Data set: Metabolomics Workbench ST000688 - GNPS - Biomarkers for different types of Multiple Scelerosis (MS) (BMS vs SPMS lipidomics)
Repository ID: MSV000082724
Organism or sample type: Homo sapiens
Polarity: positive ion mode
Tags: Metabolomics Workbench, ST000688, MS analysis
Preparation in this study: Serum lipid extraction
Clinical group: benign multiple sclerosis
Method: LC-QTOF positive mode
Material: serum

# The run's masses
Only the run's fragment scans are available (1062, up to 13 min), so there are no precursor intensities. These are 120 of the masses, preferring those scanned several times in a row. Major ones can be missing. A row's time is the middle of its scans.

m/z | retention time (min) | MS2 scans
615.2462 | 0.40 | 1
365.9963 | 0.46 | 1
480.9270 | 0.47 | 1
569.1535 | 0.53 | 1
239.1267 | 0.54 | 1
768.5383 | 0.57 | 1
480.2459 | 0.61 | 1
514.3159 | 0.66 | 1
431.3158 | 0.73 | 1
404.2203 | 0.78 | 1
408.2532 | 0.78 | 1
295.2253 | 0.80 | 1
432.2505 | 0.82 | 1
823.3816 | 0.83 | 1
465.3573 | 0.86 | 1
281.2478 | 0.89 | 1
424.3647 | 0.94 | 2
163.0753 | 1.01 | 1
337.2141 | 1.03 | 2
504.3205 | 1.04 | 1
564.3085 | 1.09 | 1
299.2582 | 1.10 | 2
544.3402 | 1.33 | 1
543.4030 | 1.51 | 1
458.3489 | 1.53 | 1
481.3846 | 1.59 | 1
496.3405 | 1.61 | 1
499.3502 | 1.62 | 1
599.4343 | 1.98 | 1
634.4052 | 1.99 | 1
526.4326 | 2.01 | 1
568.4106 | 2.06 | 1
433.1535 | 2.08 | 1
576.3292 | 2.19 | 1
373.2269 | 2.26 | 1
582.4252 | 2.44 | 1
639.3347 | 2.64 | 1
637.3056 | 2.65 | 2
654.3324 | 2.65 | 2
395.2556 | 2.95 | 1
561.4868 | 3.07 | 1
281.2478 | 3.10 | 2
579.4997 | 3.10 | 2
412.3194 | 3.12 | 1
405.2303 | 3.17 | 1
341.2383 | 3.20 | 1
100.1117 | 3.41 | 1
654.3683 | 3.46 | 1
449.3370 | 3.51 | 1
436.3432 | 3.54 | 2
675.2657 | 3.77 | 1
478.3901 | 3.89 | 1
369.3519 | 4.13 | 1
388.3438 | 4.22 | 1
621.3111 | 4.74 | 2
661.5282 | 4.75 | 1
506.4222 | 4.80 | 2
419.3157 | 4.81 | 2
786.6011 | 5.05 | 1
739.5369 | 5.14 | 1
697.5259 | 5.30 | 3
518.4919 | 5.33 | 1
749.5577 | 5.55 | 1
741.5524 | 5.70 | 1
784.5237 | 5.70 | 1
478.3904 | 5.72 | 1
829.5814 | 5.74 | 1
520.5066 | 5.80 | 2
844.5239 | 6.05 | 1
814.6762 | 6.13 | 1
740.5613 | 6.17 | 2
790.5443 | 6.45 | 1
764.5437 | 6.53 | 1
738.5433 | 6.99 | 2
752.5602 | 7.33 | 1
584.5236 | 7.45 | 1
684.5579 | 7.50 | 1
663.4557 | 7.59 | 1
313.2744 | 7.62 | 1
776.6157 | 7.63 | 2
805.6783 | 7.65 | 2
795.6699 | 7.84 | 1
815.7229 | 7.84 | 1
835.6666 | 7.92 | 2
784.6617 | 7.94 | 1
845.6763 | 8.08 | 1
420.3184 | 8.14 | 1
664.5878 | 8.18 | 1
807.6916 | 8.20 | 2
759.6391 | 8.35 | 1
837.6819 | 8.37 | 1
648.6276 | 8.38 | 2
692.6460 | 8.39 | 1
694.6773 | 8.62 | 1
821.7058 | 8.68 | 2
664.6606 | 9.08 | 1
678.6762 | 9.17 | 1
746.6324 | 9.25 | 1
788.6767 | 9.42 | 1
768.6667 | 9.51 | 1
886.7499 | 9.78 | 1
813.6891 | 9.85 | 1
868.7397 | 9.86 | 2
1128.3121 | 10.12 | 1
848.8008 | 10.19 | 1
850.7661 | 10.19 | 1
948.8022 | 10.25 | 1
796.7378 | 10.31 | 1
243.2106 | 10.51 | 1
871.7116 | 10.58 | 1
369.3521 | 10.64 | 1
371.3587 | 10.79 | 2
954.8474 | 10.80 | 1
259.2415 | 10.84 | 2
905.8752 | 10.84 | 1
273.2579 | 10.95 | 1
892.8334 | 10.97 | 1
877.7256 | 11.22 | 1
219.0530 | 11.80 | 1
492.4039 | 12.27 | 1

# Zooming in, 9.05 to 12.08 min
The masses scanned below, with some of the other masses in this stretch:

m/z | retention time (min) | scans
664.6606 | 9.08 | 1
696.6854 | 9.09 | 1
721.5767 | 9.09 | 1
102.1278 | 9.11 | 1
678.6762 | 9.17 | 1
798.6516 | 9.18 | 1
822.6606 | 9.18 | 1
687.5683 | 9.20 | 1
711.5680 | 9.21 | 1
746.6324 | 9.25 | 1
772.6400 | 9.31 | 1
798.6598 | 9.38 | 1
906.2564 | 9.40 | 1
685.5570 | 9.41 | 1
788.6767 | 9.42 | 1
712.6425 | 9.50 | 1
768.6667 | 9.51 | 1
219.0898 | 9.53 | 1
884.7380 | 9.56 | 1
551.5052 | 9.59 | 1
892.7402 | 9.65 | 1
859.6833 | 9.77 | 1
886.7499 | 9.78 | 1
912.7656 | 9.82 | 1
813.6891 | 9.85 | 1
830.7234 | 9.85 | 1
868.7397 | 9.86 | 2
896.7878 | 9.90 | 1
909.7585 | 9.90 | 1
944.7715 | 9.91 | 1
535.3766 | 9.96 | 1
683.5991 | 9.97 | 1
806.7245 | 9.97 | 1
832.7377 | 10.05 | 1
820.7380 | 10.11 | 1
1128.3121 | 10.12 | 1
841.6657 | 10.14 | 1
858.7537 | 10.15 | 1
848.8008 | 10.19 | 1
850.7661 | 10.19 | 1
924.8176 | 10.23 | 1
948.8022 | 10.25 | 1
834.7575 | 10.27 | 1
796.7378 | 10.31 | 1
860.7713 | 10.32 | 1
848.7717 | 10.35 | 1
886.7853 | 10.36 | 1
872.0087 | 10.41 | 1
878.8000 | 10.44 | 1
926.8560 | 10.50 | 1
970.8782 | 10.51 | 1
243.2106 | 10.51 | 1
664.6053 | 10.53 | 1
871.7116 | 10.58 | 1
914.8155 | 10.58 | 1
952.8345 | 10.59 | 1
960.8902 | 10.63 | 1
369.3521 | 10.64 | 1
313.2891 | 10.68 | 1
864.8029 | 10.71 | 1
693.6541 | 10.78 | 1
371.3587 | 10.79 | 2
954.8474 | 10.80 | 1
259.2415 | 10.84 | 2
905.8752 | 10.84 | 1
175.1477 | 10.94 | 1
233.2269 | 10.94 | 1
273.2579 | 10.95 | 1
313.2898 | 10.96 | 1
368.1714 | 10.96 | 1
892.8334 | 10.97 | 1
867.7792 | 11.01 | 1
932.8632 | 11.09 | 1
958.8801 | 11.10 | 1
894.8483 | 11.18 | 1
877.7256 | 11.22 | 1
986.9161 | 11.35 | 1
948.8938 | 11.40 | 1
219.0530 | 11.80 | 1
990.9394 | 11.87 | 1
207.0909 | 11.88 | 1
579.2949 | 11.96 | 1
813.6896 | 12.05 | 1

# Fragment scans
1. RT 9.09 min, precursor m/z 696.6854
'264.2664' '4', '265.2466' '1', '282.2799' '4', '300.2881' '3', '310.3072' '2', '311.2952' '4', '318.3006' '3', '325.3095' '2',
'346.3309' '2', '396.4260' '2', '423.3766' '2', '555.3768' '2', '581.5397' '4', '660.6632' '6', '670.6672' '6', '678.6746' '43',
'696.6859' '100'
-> Tentatively the lipid Cer 44:0;O3 (C44H89NO4, [M+H]+).
Peak formulas, by exact mass:
  696.6859: C44H90NO4+ precursor
  678.6746: C44H88NO3+
  670.6672: C42H88NO4+
  660.6632: C44H86NO2+
  325.3095: C21H41O2+
  318.3006: C18H40NO3+
  311.2952: C20H39O2+
  300.2881: C18H38NO2+
  282.2799: C18H36NO+
  264.2664: C18H34N+

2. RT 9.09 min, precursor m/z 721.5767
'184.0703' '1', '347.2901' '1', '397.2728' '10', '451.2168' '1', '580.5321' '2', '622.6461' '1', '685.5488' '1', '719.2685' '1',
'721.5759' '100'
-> Tentatively CCCCCCCCCC=CCCCCCCCCCC(=O)OC1CCC2(C)C(CCC3C2CC(O)C2(C)C(C(C)CCC(=O)O)CCC32)C1 or a related isomer (C45H78O5, [M+Na]+).
Peak formulas, by exact mass:
  721.5759: C45H78NaO5+ precursor
  397.2728: C26H37O3+
  347.2901: C21H40NaO2+

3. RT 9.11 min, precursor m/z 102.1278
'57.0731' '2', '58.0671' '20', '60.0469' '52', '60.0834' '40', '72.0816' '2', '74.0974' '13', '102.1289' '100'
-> Ion formula probably C6H16N+.

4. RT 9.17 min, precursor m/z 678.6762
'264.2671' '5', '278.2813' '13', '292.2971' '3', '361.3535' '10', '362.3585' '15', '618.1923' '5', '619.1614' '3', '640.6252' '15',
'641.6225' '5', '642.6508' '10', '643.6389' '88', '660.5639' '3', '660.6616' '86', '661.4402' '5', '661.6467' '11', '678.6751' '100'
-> Tentatively the lipid Cer 44:1;O2 (C44H87NO3, [M+H]+).
Peak formulas, by exact mass:
  678.6751: C44H88NO3+ precursor
  661.6467: C44H85O3+
  660.6616: C44H86NO2+
  643.6389: C44H83O2+
  642.6508: C44H84NO+
  264.2671: C18H34N+

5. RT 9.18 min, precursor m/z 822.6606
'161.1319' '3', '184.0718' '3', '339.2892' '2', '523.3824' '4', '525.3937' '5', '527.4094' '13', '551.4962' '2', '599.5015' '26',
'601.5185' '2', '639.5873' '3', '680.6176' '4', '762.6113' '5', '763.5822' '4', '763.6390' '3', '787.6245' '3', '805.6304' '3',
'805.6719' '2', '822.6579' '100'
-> Likely formula C52H84O6 ([M+NH4]+, ion C52H88NO6+).
Peak formulas, by exact mass:
  822.6579: C52H88NO6+ precursor
  805.6304: C52H85O6+
  787.6245: C52H83O5+
  763.5822: C49H79O6+
  762.6113: C50H82O5+•
  680.6176: C42H82NO5+
  601.5185: C39H69O4+
  599.5015: C39H67O4+
  527.4094: C34H55O4+
  525.3937: C34H53O4+
  523.3824: C30H53NO6+•
  339.2892: C21H39O3+
  161.1319: C12H17+

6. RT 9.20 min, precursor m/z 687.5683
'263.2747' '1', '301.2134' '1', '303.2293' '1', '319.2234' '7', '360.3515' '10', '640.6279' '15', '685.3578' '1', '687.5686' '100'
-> Ion formula probably C45H76NaO3+.

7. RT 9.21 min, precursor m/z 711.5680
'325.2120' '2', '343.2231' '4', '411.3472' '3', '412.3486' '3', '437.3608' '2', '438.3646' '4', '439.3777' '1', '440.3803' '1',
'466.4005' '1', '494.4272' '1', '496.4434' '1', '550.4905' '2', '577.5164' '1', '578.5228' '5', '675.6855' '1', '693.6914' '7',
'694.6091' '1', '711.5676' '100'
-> Ion formula probably C47H76NaO3+. This ion alone may not settle the call.

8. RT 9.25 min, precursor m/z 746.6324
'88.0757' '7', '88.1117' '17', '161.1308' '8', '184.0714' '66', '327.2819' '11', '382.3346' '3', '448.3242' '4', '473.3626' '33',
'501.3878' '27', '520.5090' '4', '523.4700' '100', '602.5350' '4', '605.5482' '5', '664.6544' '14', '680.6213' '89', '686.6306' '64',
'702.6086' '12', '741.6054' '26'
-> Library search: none. No formula scored well. Fragments with one fitting formula: 88.1117 C5H14N+, 88.0757 C4H10NO+.

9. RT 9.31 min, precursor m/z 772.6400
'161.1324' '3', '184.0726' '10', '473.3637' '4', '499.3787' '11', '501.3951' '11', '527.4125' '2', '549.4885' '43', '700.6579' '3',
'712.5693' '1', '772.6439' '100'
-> Ion formula probably C48H86NO6+.
Peak formulas, by exact mass:
  772.6439: C48H86NO6+ precursor
  700.6579: C46H86NO3+
  501.3951: C32H53O4+
  499.3787: C32H51O4+
  473.3637: C30H49O4+
  161.1324: C12H17+

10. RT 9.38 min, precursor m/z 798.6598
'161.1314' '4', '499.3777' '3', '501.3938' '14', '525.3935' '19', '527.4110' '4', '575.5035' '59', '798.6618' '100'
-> Ion formula probably C50H88NO6+.
Peak formulas, by exact mass:
  798.6618: C50H88NO6+ precursor
  575.5035: C37H67O4+
  527.4110: C34H55O4+
  525.3935: C34H53O4+
  501.3938: C32H53O4+
  499.3777: C32H51O4+
  161.1314: C12H17+

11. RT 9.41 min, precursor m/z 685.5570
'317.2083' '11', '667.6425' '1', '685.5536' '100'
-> Likely formula C45H74O3 ([M+Na]+, ion C45H74NaO3+). This ion alone may not settle the call.

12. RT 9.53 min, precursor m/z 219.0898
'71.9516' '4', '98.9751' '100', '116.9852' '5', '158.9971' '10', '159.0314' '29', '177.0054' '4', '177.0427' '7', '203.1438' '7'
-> Likely metal adduct ion.

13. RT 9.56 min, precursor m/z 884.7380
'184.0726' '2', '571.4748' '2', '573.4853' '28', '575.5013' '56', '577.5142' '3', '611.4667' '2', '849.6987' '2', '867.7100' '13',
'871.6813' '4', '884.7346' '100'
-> Ion formula probably C55H98NO7+.
Peak formulas, by exact mass:
  884.7346: C55H98NO7+ precursor
  867.7100: C55H95O7+
  611.4667: C39H63O5+
  577.5142: C37H69O4+
  575.5013: C37H67O4+
  573.4853: C37H65O4+

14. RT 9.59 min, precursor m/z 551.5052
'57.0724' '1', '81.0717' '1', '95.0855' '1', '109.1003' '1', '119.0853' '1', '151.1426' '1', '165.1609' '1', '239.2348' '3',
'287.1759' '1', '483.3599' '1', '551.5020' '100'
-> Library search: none. No formula scored well. Fragments with one fitting formula: 119.0853 C9H11+, 109.1003 C8H13+, 95.0855 C7H11+.

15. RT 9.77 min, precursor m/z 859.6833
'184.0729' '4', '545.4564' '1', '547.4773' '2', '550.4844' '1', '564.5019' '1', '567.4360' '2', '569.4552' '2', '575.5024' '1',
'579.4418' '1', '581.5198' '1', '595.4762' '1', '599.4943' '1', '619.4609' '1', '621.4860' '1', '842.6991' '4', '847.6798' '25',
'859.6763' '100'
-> Ion formula probably C54H92NaO6+.
Peak formulas, by exact mass:
  859.6763: C54H92NaO6+ precursor
  545.4564: C35H61O4+

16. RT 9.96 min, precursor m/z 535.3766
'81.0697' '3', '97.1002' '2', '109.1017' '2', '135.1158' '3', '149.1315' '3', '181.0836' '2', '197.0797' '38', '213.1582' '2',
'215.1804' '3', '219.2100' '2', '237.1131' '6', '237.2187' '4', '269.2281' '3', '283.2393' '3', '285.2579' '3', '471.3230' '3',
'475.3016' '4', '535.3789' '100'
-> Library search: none. No formula scored well. Fragments with one fitting formula: 149.1315 C11H17+, 135.1158 C10H15+, 109.1017 C8H13+, 97.1002 C7H13+, 81.0697 C6H9+.

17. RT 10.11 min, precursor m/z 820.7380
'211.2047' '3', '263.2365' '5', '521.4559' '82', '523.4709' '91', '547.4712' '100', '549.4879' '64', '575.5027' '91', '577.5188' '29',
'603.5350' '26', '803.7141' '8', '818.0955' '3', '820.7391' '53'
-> triacylglycerol; TG 48:2; C51H94O6; [M+NH4]+.
Peak formulas, by exact mass:
  820.7391: C51H98NO6+ precursor
  803.7141: C51H95O6+
  603.5350: C39H71O4+
  577.5188: C37H69O4+
  575.5027: C37H67O4+
  549.4879: C35H65O4+
  547.4712: C35H63O4+
  523.4709: C33H63O4+
  521.4559: C33H61O4+
  263.2365: C18H31O+

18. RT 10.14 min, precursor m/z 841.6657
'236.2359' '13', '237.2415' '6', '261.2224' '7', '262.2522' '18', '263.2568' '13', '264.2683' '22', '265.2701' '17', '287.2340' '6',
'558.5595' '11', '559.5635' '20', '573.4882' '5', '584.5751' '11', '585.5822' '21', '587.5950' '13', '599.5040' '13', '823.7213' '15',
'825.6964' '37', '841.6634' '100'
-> Elutes with scan 17, and together they fit one molecule, C51H94O6, as [M+NH4]+ there and [M+K]+ here. The ion is then C51H94KO6+.

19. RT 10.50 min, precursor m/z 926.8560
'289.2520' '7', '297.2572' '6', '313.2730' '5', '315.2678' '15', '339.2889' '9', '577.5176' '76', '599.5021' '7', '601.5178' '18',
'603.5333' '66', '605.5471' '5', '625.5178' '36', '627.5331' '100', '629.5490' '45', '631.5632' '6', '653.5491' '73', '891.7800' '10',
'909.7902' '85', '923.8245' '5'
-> Ion formula probably C60H112NO5+. This ion alone may not settle the call.
Peak formulas, by exact mass:
  631.5632: C41H75O4+
  629.5490: C41H73O4+
  627.5331: C41H71O4+
  605.5471: C39H73O4+
  603.5333: C39H71O4+
  601.5178: C39H69O4+
  599.5021: C39H67O4+
  577.5176: C37H69O4+
  339.2889: C21H39O3+
  315.2678: C22H35O+
  313.2730: C19H37O3+
  297.2572: C22H33+
  289.2520: C20H33O+

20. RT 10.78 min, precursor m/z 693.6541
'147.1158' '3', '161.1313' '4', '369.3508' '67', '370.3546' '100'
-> Ion formula probably C48H85O2+.

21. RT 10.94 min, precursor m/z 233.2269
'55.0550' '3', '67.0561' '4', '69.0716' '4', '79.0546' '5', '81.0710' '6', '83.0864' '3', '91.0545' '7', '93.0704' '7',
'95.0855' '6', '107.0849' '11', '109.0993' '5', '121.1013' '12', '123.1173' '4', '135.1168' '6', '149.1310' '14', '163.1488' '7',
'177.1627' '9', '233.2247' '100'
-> Ion formula C17H29+; adduct and structure open.
Peak formulas, by exact mass:
  233.2247: C17H29+ precursor
  177.1627: C13H21+
  135.1168: C10H15+
  123.1173: C9H15+
  121.1013: C9H13+
  107.0849: C8H11+
  95.0855: C7H11+
  93.0704: C7H9+
  91.0545: C7H7+
  79.0546: C6H7+
  55.0550: C4H7+

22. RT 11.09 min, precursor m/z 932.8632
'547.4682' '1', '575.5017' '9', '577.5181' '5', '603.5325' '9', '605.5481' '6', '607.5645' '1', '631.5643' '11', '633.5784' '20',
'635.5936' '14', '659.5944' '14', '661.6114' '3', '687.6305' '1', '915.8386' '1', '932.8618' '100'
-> triacylglycerol; TG 56:2; C59H110O6; [M+NH4]+. Sum composition; the individual chains are not resolved.
Peak formulas, by exact mass:
  932.8618: C59H114NO6+ precursor
  915.8386: C59H111O6+
  687.6305: C45H83O4+
  661.6114: C43H81O4+
  659.5944: C43H79O4+
  635.5936: C41H79O4+
  633.5784: C41H77O4+
  631.5643: C41H75O4+
  605.5481: C39H73O4+
  603.5325: C39H71O4+
  577.5181: C37H69O4+
  575.5017: C37H67O4+
  547.4682: C35H63O4+

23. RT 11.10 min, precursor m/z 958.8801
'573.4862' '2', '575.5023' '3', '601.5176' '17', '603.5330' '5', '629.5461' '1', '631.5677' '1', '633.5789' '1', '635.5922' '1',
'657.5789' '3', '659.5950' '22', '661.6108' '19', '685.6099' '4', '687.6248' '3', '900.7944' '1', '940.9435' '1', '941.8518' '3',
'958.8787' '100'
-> Level 3: TG 58:3 | C61H112O6 | [M+NH4]+.
Peak formulas, by exact mass:
  958.8787: C61H116NO6+ precursor
  941.8518: C61H113O6+
  687.6248: C45H83O4+
  685.6099: C45H81O4+
  661.6108: C43H81O4+
  659.5950: C43H79O4+
  657.5789: C43H77O4+
  635.5922: C41H79O4+
  629.5461: C41H73O4+
  603.5330: C39H71O4+
  601.5176: C39H69O4+
  575.5023: C37H67O4+
  573.4862: C37H65O4+

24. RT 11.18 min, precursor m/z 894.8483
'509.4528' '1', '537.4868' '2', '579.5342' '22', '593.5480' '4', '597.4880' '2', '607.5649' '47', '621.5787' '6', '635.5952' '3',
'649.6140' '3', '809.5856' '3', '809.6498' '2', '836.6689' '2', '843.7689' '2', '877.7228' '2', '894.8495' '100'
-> triacylglycerol; TG 53:0; C56H108O6; [M+NH4]+. Sum composition; the individual chains are not resolved.
Peak formulas, by exact mass:
  894.8495: C56H112NO6+ precursor
  649.6140: C42H81O4+
  635.5952: C41H79O4+
  621.5787: C40H77O4+
  607.5649: C39H75O4+
  593.5480: C38H73O4+
  579.5342: C37H71O4+

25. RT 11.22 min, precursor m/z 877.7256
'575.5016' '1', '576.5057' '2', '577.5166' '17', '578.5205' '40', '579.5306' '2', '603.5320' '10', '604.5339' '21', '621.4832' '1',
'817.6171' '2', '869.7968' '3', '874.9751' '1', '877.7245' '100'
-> Ion formula probably C55H98NaO6+.

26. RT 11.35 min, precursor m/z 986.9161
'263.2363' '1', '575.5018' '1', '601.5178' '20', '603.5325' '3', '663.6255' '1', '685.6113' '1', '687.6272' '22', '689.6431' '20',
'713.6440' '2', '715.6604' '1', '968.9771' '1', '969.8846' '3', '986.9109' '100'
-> Lipid: TG 60:3 (C63H116O6, [M+NH4]+).
Peak formulas, by exact mass:
  986.9109: C63H120NO6+ precursor
  969.8846: C63H117O6+
  713.6440: C47H85O4+
  689.6431: C45H85O4+
  687.6272: C45H83O4+
  685.6113: C45H81O4+
  603.5325: C39H71O4+
  601.5178: C39H69O4+
  575.5018: C37H67O4+

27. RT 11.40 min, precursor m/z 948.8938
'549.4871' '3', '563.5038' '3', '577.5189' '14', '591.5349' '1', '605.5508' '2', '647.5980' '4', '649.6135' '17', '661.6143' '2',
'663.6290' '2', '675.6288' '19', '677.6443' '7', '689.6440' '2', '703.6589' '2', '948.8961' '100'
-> [M+NH4]+ of TG 57:1, C60H114O6 (rule-based lipid annotation).
Peak formulas, by exact mass:
  948.8961: C60H118NO6+ precursor
  703.6589: C46H87O4+
  689.6440: C45H85O4+
  677.6443: C44H85O4+
  675.6288: C44H83O4+
  663.6290: C43H83O4+
  661.6143: C43H81O4+
  649.6135: C42H81O4+
  647.5980: C42H79O4+
  605.5508: C39H73O4+
  591.5349: C38H71O4+
  577.5189: C37H69O4+
  563.5038: C36H67O4+
  549.4871: C35H65O4+

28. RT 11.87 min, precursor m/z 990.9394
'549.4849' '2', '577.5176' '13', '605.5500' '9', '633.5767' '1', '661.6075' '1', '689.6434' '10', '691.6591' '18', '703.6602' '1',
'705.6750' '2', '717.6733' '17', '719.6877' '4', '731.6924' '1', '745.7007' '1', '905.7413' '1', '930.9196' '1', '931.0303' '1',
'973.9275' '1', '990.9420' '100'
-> Lipid: TG 60:1 (C63H120O6, [M+NH4]+).
Peak formulas, by exact mass:
  990.9420: C63H124NO6+ precursor
  930.9196: C61H120NO4+
  745.7007: C49H93O4+
  731.6924: C48H91O4+
  719.6877: C47H91O4+
  717.6733: C47H89O4+
  705.6750: C46H89O4+
  703.6602: C46H87O4+
  691.6591: C45H87O4+
  689.6434: C45H85O4+
  661.6075: C43H81O4+
  633.5767: C41H77O4+
  605.5500: C39H73O4+
  577.5176: C37H69O4+
  549.4849: C35H65O4+

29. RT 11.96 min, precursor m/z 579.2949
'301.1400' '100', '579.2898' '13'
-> Ion formula probably C32H44NaO8+.
Peak formulas, by exact mass:
  579.2898: C32H44NaO8+ precursor
  301.1400: C16H22NaO4+

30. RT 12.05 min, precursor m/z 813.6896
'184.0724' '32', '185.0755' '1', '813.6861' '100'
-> Fragments are those of a sphingomyelin. Mass fits SM 42:2;O2, C47H93N2O6P, as [M+H]+.
Peak formulas, by exact mass:
  813.6861: C47H94N2O6P+ precursor
  184.0724: C5H15NO4P+

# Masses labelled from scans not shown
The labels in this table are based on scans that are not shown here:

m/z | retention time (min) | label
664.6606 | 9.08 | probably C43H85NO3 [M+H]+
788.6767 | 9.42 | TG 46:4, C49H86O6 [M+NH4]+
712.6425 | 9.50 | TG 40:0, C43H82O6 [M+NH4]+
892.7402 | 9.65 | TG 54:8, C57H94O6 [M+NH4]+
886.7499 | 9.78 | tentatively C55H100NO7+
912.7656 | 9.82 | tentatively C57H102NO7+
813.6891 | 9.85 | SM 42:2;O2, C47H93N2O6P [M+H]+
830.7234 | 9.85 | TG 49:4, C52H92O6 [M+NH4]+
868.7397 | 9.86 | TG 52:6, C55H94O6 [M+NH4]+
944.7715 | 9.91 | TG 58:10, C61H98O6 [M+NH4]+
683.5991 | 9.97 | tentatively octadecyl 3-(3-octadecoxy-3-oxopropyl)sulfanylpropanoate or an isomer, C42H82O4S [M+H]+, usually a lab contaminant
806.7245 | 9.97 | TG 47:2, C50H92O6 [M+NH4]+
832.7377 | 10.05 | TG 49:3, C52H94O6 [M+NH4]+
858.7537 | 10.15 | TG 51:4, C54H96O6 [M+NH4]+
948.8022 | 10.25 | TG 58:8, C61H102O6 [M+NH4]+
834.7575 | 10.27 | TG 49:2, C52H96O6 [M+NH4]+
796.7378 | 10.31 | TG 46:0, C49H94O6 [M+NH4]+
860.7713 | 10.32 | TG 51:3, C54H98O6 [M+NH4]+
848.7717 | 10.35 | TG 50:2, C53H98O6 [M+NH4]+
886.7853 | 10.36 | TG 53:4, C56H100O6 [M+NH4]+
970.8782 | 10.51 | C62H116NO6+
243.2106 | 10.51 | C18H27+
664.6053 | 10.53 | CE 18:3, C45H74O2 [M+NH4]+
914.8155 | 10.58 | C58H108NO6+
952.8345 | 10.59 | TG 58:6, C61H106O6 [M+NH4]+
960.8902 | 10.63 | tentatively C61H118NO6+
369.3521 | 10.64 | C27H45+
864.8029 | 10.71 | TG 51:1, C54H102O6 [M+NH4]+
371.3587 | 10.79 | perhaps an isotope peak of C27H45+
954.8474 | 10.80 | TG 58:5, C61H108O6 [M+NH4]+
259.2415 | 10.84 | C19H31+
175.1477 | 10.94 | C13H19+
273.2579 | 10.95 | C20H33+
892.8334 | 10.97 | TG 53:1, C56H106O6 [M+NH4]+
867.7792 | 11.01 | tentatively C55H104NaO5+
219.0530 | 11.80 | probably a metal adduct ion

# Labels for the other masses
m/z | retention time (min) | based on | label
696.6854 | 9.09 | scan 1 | tentatively Cer 44:0;O3, C44H89NO4 [M+H]+
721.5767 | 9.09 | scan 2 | tentatively CCCCCCCCCC=CCCCCCCCCCC(=O)OC1CCC2(C)C(CCC3C2CC(O)C2(C)C(C(C)CCC(=O)O)CCC32)C1 or an isomer, C45H78O5 [M+Na]+
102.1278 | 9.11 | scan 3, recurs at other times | tentatively C6H16N+ (perhaps background, or a peak's tail)
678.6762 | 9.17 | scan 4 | tentatively Cer 44:1;O2, C44H87NO3 [M+H]+
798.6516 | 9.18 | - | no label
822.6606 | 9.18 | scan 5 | probably C52H84O6 [M+NH4]+
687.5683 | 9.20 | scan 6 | tentatively C45H76NaO3+
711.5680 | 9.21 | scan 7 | tentatively C47H76NaO3+
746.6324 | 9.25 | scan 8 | no label
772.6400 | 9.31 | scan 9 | tentatively C48H86NO6+
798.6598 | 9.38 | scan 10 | tentatively C50H88NO6+
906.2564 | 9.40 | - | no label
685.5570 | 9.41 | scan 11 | probably C45H74O3 [M+Na]+
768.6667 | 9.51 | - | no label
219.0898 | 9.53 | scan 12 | probably a metal adduct ion
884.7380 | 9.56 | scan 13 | tentatively C55H98NO7+
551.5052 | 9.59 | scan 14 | no label
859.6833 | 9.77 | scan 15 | tentatively C54H92NaO6+
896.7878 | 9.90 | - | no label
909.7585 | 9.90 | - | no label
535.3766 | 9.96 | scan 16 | no label
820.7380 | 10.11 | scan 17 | TG 48:2, C51H94O6 [M+NH4]+
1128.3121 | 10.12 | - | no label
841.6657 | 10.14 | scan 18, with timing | probably [M+K]+ of the molecule that gives 820.7380 (TG 48:2)
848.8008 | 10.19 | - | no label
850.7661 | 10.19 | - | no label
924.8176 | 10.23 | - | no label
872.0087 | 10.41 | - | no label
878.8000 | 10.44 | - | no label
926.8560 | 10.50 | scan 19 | tentatively C60H112NO5+
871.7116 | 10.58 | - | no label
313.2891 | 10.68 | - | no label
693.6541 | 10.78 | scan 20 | tentatively C48H85O2+
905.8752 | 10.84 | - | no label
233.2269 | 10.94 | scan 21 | C17H29+
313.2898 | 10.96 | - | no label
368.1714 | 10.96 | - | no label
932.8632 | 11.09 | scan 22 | TG 56:2, C59H110O6 [M+NH4]+
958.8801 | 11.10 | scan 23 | TG 58:3, C61H112O6 [M+NH4]+
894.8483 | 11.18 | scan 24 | TG 53:0, C56H108O6 [M+NH4]+
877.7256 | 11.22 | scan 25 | tentatively C55H98NaO6+
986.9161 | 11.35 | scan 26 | TG 60:3, C63H116O6 [M+NH4]+
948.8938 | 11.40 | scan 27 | TG 57:1, C60H114O6 [M+NH4]+
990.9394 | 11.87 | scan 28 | TG 60:1, C63H120O6 [M+NH4]+
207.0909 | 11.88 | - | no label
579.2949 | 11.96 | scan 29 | tentatively C32H44NaO8+
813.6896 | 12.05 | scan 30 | SM 42:2;O2, C47H93N2O6P [M+H]+

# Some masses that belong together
- At 10.11 min, 2 masses probably come from one molecule, TG 48:2 (C51H94O6): 820.7380 [M+NH4]+ and 841.6657 [M+K]+.